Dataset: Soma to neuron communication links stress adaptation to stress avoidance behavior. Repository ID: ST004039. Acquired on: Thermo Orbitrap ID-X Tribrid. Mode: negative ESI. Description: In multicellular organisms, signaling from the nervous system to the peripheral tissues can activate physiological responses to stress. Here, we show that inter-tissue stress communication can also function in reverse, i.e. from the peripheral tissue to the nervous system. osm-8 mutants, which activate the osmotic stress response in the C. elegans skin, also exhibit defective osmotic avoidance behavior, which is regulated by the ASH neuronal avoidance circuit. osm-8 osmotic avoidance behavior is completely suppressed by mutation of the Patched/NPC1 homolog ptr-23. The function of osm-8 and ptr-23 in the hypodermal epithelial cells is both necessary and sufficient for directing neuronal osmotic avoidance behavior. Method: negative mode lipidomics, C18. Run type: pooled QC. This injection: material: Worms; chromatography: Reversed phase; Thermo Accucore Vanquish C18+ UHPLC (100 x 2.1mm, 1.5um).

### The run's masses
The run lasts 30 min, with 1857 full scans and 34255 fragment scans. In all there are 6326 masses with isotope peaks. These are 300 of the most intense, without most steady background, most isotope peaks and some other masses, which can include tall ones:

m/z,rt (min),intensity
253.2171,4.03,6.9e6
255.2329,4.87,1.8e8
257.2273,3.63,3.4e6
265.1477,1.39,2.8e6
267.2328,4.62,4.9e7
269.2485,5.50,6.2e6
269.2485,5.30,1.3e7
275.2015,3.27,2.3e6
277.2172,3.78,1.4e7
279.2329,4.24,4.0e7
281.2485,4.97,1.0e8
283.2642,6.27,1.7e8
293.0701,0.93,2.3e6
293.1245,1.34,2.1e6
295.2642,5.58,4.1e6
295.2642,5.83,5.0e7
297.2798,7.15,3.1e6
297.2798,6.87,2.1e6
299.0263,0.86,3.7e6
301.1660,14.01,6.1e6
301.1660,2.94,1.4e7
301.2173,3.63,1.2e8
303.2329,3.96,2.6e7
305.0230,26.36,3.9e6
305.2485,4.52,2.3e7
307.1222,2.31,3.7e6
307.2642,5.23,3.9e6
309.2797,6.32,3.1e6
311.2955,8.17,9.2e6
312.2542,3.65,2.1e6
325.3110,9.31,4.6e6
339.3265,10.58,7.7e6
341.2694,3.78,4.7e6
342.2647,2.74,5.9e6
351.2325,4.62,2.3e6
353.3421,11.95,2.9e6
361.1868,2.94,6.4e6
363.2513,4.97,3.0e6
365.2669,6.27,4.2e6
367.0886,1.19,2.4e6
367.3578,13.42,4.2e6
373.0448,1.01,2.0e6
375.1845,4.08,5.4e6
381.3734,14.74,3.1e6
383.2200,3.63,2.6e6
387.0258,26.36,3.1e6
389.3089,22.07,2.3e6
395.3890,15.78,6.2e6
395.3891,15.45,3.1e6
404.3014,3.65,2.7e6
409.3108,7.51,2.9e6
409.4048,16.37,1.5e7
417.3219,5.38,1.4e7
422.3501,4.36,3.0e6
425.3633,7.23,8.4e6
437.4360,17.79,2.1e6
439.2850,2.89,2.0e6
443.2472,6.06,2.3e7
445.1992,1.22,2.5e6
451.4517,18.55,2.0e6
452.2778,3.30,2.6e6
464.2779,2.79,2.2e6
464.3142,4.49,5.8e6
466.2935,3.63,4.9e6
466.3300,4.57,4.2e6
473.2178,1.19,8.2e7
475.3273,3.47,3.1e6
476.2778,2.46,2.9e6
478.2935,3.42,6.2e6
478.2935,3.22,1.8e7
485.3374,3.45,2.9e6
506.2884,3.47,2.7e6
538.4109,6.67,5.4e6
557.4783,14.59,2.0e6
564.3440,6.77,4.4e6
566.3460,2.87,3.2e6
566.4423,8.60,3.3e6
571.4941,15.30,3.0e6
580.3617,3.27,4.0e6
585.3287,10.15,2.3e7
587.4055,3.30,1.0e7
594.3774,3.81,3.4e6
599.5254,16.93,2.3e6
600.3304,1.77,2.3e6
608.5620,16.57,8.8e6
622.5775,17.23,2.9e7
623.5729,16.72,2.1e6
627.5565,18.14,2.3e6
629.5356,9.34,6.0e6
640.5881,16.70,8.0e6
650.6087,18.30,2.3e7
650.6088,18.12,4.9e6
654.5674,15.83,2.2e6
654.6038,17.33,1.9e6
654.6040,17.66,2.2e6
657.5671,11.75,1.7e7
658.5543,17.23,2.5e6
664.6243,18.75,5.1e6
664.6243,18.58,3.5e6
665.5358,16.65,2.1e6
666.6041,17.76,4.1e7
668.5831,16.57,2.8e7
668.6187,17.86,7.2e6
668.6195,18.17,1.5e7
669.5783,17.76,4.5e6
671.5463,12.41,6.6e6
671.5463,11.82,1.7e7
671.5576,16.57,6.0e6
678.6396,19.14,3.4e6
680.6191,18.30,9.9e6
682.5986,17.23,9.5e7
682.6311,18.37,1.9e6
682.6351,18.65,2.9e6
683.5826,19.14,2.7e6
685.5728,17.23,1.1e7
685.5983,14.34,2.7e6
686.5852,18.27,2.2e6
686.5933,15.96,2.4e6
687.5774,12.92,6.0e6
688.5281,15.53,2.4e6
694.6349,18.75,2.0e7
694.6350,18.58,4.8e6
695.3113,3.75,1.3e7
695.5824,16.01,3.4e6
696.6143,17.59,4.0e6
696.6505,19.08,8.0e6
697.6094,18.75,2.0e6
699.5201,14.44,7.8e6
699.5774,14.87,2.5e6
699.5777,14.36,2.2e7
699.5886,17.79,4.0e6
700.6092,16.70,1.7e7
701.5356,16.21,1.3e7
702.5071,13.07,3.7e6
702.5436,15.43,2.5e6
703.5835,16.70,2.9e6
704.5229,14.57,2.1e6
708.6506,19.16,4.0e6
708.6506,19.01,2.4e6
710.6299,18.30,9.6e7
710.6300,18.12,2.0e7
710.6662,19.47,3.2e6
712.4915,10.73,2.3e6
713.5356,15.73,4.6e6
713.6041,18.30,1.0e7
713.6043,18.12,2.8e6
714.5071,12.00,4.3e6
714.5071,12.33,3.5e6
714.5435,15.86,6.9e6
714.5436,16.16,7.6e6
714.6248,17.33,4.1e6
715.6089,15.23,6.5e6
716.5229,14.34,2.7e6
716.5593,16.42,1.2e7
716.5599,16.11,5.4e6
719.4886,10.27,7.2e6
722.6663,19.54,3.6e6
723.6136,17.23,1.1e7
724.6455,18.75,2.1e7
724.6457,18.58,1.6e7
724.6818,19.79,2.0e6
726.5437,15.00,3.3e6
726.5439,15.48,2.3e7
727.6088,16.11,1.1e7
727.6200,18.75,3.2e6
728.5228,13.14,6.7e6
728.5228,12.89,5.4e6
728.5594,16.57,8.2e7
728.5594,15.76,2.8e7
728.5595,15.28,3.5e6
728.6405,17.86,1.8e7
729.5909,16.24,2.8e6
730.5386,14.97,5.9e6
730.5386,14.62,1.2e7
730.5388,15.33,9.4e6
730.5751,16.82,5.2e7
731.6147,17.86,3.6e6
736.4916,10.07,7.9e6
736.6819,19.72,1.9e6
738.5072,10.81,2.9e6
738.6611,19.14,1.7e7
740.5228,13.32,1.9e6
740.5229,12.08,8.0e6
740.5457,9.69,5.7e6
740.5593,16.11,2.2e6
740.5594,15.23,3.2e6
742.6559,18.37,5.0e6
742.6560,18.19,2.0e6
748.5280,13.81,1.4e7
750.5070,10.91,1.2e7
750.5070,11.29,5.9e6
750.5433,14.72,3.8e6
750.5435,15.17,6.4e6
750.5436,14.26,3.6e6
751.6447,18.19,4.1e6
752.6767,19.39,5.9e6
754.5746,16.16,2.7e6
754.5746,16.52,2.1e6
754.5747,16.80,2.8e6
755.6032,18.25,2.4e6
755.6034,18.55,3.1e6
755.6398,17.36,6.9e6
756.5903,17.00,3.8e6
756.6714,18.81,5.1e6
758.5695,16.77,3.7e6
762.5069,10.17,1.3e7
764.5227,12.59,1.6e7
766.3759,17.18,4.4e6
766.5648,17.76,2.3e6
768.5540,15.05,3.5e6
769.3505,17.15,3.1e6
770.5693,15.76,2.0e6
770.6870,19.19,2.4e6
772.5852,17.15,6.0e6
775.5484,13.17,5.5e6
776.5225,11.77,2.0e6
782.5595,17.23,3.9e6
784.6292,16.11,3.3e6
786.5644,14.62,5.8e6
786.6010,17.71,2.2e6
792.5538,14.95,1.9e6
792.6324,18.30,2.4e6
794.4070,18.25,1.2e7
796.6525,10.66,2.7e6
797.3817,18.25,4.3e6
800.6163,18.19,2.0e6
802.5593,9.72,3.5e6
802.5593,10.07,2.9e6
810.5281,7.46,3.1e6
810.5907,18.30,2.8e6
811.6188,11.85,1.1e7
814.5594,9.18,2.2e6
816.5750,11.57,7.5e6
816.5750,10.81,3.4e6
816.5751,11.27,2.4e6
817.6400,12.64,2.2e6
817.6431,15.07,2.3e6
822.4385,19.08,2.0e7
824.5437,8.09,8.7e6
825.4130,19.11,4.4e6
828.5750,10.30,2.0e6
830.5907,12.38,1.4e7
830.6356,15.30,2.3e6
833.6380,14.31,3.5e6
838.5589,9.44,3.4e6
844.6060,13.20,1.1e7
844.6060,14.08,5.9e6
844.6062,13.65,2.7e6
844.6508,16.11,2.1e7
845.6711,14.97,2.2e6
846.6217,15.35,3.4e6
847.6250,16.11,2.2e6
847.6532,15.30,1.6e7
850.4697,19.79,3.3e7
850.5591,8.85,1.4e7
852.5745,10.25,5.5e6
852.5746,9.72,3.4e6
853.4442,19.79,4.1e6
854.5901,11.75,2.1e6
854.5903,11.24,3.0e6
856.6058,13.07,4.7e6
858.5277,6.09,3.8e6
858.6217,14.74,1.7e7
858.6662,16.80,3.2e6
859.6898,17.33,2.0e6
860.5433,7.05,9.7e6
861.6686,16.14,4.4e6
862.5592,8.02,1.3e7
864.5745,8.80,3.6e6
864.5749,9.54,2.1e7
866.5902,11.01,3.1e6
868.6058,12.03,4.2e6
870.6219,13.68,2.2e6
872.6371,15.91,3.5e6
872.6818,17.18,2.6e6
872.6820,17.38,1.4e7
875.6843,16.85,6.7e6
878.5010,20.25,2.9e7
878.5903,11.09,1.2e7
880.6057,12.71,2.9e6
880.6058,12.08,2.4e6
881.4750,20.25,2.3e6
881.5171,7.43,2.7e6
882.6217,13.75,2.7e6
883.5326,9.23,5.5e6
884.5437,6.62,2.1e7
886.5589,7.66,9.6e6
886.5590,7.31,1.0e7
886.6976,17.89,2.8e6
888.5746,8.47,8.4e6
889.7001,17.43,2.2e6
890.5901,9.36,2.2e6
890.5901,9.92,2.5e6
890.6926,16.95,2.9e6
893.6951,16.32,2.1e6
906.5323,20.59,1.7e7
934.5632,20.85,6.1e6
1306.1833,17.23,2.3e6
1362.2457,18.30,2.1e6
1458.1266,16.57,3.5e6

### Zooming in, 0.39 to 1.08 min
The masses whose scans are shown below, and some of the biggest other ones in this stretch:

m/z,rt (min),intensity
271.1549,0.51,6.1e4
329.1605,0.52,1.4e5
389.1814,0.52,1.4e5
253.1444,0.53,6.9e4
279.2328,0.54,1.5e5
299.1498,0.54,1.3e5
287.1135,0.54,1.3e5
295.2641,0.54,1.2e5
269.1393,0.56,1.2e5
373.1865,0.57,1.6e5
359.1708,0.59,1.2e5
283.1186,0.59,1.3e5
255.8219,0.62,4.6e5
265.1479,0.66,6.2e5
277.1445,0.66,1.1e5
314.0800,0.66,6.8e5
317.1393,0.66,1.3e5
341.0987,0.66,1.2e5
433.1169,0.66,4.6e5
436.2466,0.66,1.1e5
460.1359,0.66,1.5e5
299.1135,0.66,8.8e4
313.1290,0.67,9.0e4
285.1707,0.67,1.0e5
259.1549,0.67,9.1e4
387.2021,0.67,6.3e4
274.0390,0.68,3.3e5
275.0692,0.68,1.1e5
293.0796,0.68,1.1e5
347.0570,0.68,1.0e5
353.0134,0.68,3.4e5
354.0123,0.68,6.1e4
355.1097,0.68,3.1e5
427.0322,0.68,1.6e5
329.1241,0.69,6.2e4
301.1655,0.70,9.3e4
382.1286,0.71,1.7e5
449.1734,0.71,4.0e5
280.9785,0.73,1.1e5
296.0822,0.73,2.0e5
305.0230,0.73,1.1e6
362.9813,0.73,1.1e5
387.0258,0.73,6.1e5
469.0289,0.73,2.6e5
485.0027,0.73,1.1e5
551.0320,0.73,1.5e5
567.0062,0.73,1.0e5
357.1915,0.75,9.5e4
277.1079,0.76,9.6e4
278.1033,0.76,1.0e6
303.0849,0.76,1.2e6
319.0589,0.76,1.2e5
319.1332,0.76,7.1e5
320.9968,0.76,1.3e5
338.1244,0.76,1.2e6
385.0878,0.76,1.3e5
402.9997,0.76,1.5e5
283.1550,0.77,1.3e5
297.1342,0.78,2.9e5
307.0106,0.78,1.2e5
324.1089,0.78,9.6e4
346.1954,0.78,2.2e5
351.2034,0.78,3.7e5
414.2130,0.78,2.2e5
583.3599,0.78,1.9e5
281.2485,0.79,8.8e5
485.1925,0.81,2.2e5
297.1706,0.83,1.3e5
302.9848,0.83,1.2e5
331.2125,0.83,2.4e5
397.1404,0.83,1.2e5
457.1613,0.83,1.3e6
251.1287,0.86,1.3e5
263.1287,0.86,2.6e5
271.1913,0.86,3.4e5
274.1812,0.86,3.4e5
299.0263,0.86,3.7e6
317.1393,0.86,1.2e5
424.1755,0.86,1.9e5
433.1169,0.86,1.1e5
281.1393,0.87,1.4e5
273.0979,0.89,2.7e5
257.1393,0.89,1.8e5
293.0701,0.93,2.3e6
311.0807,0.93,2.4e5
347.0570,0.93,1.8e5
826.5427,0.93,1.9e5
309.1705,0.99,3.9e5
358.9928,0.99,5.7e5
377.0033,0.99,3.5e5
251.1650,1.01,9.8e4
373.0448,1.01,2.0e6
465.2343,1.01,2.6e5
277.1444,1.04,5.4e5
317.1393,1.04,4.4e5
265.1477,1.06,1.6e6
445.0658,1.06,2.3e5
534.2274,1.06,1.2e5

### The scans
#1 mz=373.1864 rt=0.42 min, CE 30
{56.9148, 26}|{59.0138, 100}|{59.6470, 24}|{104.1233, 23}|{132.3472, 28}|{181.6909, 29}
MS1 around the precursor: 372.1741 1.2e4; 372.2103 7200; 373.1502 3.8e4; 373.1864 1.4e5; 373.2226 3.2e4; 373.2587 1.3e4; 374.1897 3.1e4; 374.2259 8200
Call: Tentative composition C18H29O8-. Much of the strong signal is not assigned to this ion.

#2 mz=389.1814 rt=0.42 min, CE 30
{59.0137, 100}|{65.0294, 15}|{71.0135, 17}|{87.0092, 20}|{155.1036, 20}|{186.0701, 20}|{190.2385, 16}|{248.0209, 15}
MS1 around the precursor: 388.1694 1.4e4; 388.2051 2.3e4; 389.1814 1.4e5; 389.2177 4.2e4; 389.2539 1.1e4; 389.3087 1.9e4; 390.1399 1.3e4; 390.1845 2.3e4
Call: Tentative composition C18H29O9-. (p = 0.79).
Peak assignments:
87.0092 C3H3O3-
71.0135 C3H3O2-
59.0137 C2H3O2-

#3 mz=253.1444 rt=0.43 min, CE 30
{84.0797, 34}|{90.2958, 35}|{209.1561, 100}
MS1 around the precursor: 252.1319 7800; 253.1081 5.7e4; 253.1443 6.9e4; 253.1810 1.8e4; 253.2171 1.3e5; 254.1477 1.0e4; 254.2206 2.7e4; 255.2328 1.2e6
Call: The ion is C14H21O4-. This scan alone may not settle the call. The spectrum may be mixed.

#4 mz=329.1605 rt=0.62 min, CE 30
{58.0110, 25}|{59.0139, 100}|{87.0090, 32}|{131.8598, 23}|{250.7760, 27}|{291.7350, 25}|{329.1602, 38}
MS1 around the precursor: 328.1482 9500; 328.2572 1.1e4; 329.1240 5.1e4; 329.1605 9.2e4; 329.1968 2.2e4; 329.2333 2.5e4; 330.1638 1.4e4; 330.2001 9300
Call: The ion is C16H25O7-. This scan alone may not settle the call. (p = 0.96) The spectrum may be mixed.
Peak assignments:
329.1602 C16H25O7- (precursor)
87.0090 C3H3O3-
59.0139 C2H3O2-

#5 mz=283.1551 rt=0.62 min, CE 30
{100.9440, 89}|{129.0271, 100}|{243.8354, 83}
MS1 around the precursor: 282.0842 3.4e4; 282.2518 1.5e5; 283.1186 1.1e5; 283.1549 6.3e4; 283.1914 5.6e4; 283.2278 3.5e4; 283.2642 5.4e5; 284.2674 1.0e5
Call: The ion is C15H23O5-. This scan alone may not settle the call. The spectrum may be mixed.

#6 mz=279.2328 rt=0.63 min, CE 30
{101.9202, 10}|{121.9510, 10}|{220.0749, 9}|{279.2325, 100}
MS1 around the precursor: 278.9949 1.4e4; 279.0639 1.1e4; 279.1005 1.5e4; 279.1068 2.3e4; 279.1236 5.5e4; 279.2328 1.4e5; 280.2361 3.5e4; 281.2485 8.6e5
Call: The ion is C18H31O2-. This scan alone may not settle the call.

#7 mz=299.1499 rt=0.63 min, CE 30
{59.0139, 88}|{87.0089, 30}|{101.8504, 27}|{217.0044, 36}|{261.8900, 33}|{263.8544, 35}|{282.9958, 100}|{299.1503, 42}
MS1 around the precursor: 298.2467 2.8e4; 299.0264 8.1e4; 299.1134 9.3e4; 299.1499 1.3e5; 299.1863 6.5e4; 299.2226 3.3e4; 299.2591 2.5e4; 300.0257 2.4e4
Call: Tentative composition C15H23O6-. This ion alone may not settle the call. The spectrum may be mixed.

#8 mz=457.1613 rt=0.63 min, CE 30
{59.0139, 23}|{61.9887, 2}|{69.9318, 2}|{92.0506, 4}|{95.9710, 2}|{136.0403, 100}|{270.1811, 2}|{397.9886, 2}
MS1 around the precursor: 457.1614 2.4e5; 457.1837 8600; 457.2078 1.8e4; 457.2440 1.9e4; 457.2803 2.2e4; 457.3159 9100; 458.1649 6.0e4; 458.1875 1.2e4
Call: Candidate ion formulas, none certain: C23H25N2O8- 0.84. If right, neutral C23H26N2O8, [M-H]-. Under C23H25N2O8-: peaks explained: 136.0403 C7H6NO2-, 92.0506 C6H6N-, 59.0139 C2H3O2-. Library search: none.

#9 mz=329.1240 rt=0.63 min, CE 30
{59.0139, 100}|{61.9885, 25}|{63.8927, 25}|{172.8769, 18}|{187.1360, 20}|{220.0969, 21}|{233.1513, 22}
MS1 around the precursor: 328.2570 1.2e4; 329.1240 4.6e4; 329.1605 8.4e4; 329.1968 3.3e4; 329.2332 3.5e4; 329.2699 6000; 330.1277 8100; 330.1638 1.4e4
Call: Tentative composition C15H21O8-. This scan alone may not settle the call. The spectrum may be mixed.

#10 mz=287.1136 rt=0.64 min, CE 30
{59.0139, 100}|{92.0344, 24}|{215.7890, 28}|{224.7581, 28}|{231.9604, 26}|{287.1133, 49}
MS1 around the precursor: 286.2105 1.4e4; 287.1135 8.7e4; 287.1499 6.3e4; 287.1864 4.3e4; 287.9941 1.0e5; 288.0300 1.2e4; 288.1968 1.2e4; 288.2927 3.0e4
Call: The ion is C13H19O7-. This scan alone may not settle the call. The spectrum may be mixed.

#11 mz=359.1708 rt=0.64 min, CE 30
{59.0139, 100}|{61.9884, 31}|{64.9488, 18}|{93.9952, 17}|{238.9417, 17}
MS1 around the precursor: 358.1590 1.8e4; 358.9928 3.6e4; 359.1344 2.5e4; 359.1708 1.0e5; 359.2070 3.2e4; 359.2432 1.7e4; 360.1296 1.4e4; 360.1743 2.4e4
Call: Tentative composition C17H27O8-. (p = 0.64) The spectrum may be mixed.
Peak assignments:
59.0139 C2H3O2-

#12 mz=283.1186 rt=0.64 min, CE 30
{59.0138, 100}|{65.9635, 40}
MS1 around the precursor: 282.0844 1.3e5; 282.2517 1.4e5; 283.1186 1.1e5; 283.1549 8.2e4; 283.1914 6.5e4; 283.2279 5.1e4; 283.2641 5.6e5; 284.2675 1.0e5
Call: Tentative composition C14H19O6-. This scan alone may not settle the call. (p = 0.84) The spectrum may be mixed.
Peak assignments:
59.0138 C2H3O2-

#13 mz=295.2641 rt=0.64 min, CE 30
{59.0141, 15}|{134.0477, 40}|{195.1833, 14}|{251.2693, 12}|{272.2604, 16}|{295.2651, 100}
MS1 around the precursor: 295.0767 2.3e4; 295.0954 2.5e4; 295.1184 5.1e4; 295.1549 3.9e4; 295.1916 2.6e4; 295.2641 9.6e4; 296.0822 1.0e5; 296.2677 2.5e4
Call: Tentative composition C19H35O2-. This scan alone may not settle the call. The spectrum may be mixed.

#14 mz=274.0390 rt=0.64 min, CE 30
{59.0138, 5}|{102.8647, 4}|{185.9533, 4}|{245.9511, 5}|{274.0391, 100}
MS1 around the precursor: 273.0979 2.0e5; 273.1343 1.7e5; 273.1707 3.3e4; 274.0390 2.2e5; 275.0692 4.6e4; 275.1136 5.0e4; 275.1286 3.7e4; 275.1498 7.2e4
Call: Likely inorganic or metal-containing ion. (p = 0.65)

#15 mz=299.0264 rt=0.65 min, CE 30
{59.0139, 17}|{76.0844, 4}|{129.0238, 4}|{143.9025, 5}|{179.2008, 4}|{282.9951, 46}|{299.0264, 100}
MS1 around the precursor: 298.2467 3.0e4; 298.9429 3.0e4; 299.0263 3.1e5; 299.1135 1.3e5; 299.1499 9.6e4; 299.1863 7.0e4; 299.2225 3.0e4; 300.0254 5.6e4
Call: Candidate ion formulas, none certain: C9H7N4O8- 0.45. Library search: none. The spectrum may be mixed.

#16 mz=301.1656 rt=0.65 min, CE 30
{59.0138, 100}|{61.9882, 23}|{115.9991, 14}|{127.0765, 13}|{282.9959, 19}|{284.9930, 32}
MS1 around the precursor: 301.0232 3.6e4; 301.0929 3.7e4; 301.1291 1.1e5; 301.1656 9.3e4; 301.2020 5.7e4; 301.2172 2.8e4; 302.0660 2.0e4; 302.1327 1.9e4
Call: The ion is C15H25O6-. This scan alone may not settle the call. (p = 0.90) The spectrum may be mixed.
Peak assignments:
127.0765 C7H11O2-
59.0138 C2H3O2-

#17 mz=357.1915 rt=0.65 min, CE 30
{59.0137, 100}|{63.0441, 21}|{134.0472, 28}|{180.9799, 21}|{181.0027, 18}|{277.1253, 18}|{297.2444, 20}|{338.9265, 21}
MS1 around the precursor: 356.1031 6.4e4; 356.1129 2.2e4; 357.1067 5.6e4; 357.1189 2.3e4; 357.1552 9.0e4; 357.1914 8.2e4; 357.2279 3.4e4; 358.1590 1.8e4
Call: Tentative composition C18H29O7-. This scan alone may not settle the call. Much of the strong signal is not assigned to this ion. The spectrum may be mixed.

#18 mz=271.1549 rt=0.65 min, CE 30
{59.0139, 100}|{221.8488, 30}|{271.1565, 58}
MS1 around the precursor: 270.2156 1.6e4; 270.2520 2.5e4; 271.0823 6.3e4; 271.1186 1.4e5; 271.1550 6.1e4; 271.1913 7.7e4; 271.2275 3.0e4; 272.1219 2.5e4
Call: Tentative composition C14H23O5-. This scan alone may not settle the call. (p = 0.83) The spectrum may be mixed.
Peak assignments:
271.1565 C14H23O5- (precursor)
59.0139 C2H3O2-

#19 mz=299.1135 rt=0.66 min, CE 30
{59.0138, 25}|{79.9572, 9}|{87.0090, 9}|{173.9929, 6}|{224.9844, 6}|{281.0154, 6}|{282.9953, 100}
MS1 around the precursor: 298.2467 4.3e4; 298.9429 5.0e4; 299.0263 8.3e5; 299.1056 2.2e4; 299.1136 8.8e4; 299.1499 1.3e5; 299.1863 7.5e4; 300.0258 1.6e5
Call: The ion is C14H19O7-. This ion alone may not settle the call. The spectrum may be mixed.

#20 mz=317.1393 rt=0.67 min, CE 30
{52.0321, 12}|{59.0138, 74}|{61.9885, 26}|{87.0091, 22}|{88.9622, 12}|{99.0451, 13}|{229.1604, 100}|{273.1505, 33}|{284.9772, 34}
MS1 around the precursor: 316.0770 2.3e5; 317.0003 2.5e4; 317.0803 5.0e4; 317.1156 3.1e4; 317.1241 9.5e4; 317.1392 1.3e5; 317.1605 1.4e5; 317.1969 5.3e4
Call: Tentative composition C18H21O5-. (p = 0.85) The spectrum may be mixed.
Peak assignments:
273.1505 C17H21O3- (loss of CO2)
229.1604 C16H21O- (loss of C2O4)
99.0451 C5H7O2-
87.0091 C3H3O3-
59.0138 C2H3O2-

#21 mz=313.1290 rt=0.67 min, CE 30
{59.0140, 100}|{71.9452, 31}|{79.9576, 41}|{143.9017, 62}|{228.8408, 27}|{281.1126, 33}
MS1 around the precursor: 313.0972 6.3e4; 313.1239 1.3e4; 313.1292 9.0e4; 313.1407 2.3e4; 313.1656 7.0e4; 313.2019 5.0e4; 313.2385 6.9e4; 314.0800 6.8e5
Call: Tentative composition C15H21O7-. This scan alone may not settle the call. The spectrum may be mixed.

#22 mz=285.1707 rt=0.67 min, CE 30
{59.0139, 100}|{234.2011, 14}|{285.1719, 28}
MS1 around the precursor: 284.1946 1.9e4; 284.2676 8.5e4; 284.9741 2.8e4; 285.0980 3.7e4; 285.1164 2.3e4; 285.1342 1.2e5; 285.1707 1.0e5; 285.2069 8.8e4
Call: The ion is C15H25O5-. This scan alone may not settle the call. (p = 0.90) The spectrum may be mixed.
Peak assignments:
285.1719 C15H25O5- (precursor)
59.0139 C2H3O2-

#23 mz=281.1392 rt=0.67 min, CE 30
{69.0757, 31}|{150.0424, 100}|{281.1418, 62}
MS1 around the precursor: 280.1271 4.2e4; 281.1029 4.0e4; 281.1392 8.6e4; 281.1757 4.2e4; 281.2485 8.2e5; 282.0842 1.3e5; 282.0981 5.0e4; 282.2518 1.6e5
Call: Tentative composition C15H21O5-. This scan alone may not settle the call. The spectrum may be mixed.

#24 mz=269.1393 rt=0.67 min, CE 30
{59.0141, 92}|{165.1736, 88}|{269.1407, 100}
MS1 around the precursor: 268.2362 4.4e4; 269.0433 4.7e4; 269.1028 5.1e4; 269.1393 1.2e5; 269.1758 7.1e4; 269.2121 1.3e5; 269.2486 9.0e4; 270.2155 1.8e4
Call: The ion is C14H21O5-. This scan alone may not settle the call. (p = 0.93) The spectrum may be mixed.
Peak assignments:
269.1407 C14H21O5- (precursor)
59.0141 C2H3O2-

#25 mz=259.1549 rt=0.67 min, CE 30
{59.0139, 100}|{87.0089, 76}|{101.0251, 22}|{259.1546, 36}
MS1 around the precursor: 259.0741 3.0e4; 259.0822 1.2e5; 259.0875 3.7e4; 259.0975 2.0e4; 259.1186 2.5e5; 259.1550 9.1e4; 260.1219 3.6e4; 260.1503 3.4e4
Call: Ion C13H23O5-, likely [M-H]- of C13H24O5; structure open. (p = 0.84) The spectrum may be mixed.
Peak assignments:
259.1546 C13H23O5- (precursor)
101.0251 C4H5O3-
87.0089 C3H3O3-
59.0139 C2H3O2-

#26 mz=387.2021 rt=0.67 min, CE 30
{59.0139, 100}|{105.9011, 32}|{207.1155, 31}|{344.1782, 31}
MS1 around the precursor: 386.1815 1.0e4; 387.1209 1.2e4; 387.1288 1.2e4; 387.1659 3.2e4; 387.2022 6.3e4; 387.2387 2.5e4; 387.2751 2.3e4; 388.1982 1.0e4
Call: Tentative composition C19H31O8-. (p = 0.75) The spectrum may be mixed.
Peak assignments:
59.0139 C2H3O2-

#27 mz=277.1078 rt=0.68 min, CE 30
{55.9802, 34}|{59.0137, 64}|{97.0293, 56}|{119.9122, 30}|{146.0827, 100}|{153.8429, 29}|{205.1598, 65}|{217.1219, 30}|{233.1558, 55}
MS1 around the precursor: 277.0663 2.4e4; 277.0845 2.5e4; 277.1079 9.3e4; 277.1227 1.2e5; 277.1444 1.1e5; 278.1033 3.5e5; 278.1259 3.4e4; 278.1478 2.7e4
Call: The ion is C15H17O5-. This scan alone may not settle the call. Much of the strong signal is not assigned to this ion. The spectrum may be mixed.

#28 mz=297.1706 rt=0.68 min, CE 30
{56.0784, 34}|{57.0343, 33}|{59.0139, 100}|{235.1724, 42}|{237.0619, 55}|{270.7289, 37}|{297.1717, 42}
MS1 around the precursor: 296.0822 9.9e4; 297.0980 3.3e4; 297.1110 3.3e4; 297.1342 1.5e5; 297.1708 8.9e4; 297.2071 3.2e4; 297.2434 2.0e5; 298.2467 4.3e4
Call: Tentative composition C16H25O5-. The spectrum may be mixed.

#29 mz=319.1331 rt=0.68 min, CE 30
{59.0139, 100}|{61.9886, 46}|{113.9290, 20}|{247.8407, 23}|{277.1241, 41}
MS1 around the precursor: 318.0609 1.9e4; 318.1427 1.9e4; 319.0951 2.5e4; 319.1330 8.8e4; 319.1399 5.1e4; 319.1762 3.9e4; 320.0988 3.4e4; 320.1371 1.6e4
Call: The ion is C13H23N2O5S-. (p = 0.98) Likely class: Carboxylic acids and derivatives. This scan alone may not settle the call. The spectrum may be mixed.
Peak assignments:
59.0139 C2H3O2-

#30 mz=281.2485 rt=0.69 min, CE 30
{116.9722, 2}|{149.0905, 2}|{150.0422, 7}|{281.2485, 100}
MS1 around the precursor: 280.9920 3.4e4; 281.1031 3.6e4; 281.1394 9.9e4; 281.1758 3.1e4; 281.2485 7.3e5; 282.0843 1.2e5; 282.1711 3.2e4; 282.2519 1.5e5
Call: Tentative composition C18H33O2-. This ion alone may not settle the call.

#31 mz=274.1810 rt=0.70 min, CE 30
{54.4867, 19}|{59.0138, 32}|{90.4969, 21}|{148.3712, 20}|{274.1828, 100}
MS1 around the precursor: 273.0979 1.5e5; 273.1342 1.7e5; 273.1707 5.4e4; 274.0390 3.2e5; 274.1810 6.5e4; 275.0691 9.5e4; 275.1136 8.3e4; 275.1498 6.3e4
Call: Tentative composition C17H24NO2-. This scan alone may not settle the call. The spectrum may be mixed.

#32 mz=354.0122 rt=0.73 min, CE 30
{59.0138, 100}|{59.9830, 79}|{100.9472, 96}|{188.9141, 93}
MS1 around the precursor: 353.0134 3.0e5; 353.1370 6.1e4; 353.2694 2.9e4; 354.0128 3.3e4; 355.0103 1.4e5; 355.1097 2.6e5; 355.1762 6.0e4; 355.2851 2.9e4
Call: Likely inorganic or metal-containing ion. (p = 0.65) The spectrum may be mixed.

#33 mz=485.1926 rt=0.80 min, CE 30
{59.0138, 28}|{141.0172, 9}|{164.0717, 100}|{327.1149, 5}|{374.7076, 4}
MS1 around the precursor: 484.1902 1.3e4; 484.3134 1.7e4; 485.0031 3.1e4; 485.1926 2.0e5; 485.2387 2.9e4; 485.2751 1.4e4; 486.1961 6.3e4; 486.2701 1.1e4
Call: C23H29ClF3N4O2- fits the precursor's mass; [M-H]- of C23H30ClF3N4O2. Structure not assigned.
Peak assignments:
327.1149 C20H20ClO2-
164.0717 C9H10NO2-
141.0172 C4H4F3O2-
59.0138 C2H3O2-

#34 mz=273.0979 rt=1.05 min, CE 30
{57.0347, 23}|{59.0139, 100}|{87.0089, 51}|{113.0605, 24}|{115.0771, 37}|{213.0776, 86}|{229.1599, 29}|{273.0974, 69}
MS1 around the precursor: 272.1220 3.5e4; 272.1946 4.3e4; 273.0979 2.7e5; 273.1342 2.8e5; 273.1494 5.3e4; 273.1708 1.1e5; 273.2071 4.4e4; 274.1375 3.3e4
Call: The ion is C12H17O7-. (p = 0.99).
Peak assignments:
273.0974 C12H17O7- (precursor)
213.0776 C10H13O5- (loss of C2H4O2)
115.0771 C6H11O2-
113.0605 C6H9O2-
87.0089 C3H3O3-
59.0139 C2H3O2-
57.0347 C3H5O-

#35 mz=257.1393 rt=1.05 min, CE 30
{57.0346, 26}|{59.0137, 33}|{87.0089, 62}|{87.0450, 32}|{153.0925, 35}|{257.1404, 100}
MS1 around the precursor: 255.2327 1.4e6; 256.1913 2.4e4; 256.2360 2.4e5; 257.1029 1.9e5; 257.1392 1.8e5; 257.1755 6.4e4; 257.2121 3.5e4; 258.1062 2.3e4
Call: The ion is C13H21O5-. (p = 0.96).
Peak assignments:
257.1404 C13H21O5- (precursor)
153.0925 C9H13O2-
87.0450 C4H7O2-
87.0089 C3H3O3-
59.0137 C2H3O2-
57.0346 C3H5O-

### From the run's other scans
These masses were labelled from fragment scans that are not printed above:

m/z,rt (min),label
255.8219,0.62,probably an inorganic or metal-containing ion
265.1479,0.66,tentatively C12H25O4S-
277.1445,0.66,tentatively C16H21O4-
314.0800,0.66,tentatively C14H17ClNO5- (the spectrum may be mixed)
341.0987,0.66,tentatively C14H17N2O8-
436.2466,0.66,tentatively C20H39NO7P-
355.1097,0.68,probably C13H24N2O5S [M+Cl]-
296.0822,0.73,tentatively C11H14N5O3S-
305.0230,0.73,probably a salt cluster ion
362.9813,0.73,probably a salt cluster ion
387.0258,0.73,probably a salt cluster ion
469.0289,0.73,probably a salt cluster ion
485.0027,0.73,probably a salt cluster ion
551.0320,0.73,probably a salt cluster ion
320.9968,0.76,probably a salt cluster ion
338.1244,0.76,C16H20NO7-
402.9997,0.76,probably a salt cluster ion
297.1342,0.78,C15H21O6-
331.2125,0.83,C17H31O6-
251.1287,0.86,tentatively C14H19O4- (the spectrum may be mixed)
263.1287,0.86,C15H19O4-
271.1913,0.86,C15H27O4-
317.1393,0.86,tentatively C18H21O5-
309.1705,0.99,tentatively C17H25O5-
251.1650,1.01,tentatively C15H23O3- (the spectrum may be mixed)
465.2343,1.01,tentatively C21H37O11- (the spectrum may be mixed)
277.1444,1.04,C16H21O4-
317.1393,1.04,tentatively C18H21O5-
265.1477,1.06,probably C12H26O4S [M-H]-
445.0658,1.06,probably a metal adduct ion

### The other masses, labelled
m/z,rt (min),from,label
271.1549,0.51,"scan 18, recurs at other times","tentatively C14H23O5- (the spectrum may be mixed) (perhaps background, or a peak's tail)"
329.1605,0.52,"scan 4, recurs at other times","probably C16H25O7- (the spectrum may be mixed) (perhaps background, or a peak's tail)"
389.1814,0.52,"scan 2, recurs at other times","tentatively C18H29O9- (perhaps background, or a peak's tail)"
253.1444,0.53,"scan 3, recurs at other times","probably C14H21O4- (the spectrum may be mixed) (perhaps background, or a peak's tail)"
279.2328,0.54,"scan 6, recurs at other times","probably C18H31O2- (perhaps background, or a peak's tail)"
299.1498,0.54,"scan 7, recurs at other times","tentatively C15H23O6- (the spectrum may be mixed) (perhaps background, or a peak's tail)"
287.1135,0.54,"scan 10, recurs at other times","probably C13H19O7- (the spectrum may be mixed) (perhaps background, or a peak's tail)"
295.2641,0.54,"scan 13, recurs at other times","tentatively C19H35O2- (the spectrum may be mixed) (perhaps background, or a peak's tail)"
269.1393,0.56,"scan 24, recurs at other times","probably C14H21O5- (the spectrum may be mixed) (perhaps background, or a peak's tail)"
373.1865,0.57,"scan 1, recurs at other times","tentatively C18H29O8- (the spectrum may be mixed) (perhaps background, or a peak's tail)"
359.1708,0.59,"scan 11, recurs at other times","tentatively C17H27O8- (the spectrum may be mixed) (perhaps background, or a peak's tail)"
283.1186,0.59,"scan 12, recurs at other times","tentatively C14H19O6- (the spectrum may be mixed) (perhaps background, or a peak's tail)"
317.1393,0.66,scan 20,tentatively C18H21O5- (the spectrum may be mixed)
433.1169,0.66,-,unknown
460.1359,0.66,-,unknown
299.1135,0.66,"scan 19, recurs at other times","probably C14H19O7- (the spectrum may be mixed) (perhaps background, or a peak's tail)"
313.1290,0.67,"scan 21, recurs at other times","tentatively C15H21O7- (the spectrum may be mixed) (perhaps background, or a peak's tail)"
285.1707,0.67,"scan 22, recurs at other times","probably C15H25O5- (the spectrum may be mixed) (perhaps background, or a peak's tail)"
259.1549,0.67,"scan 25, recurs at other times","probably C13H24O5 [M-H]- (the spectrum may be mixed) (perhaps background, or a peak's tail)"
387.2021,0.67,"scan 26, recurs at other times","tentatively C19H31O8- (the spectrum may be mixed) (perhaps background, or a peak's tail)"
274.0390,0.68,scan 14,probably an inorganic or metal-containing ion
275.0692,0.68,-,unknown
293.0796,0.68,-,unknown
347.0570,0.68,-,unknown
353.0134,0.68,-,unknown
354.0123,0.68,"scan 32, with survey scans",probably an isotope peak of 353.0134
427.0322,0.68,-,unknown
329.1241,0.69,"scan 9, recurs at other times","tentatively C15H21O8- (the spectrum may be mixed) (perhaps background, or a peak's tail)"
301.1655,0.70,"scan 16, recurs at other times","probably C15H25O6- (the spectrum may be mixed) (perhaps background, or a peak's tail)"
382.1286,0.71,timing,probably [M+NO3]- of the molecule that gives 355.1097 (C13H24N2O5S)
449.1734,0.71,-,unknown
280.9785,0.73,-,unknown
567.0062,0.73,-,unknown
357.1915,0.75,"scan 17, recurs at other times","tentatively C18H29O7- (the spectrum may be mixed) (perhaps background, or a peak's tail)"
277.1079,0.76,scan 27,probably C15H17O5- (the spectrum may be mixed)
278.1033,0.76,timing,probably [M-H]- of the molecule that gives 338.1244 (C14H17NO5)
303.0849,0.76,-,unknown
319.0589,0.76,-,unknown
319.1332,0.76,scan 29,probably C13H23N2O5S- (the spectrum may be mixed)
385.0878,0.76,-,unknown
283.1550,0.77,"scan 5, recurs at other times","probably C15H23O5- (the spectrum may be mixed) (perhaps background, or a peak's tail)"
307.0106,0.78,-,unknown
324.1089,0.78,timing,probably [M+HCOO]- of the molecule that gives 338.1244 (C14H17NO5)
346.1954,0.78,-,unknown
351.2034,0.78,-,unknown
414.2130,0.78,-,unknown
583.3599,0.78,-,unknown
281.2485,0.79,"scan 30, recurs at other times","tentatively C18H33O2- (perhaps background, or a peak's tail)"
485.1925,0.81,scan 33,probably C23H30ClF3N4O2 [M-H]-
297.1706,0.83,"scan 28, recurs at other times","tentatively C16H25O5- (the spectrum may be mixed) (perhaps background, or a peak's tail)"
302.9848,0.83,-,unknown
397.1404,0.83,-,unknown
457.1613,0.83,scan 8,unknown
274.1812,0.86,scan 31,tentatively C17H24NO2- (the spectrum may be mixed)
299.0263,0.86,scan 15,unknown
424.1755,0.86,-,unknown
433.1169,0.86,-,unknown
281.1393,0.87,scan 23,tentatively C15H21O5- (the spectrum may be mixed)
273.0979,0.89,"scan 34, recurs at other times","C12H17O7- (perhaps background, or a peak's tail)"
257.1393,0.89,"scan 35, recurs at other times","C13H21O5- (perhaps background, or a peak's tail)"
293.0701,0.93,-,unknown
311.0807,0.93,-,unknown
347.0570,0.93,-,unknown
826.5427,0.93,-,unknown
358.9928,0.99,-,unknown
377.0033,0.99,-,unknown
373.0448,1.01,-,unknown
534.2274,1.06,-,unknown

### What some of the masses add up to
- At 0.68 min, 2 masses probably come from one molecule, C13H24N2O5S: 355.1097 [M+Cl]- and 382.1286 [M+NO3]-.
- At 0.76 min, 3 masses probably come from one molecule, C14H17NO5: 338.1244 [M+CH3COO]-, 278.1033 [M-H]- and 324.1089 [M+HCOO]-.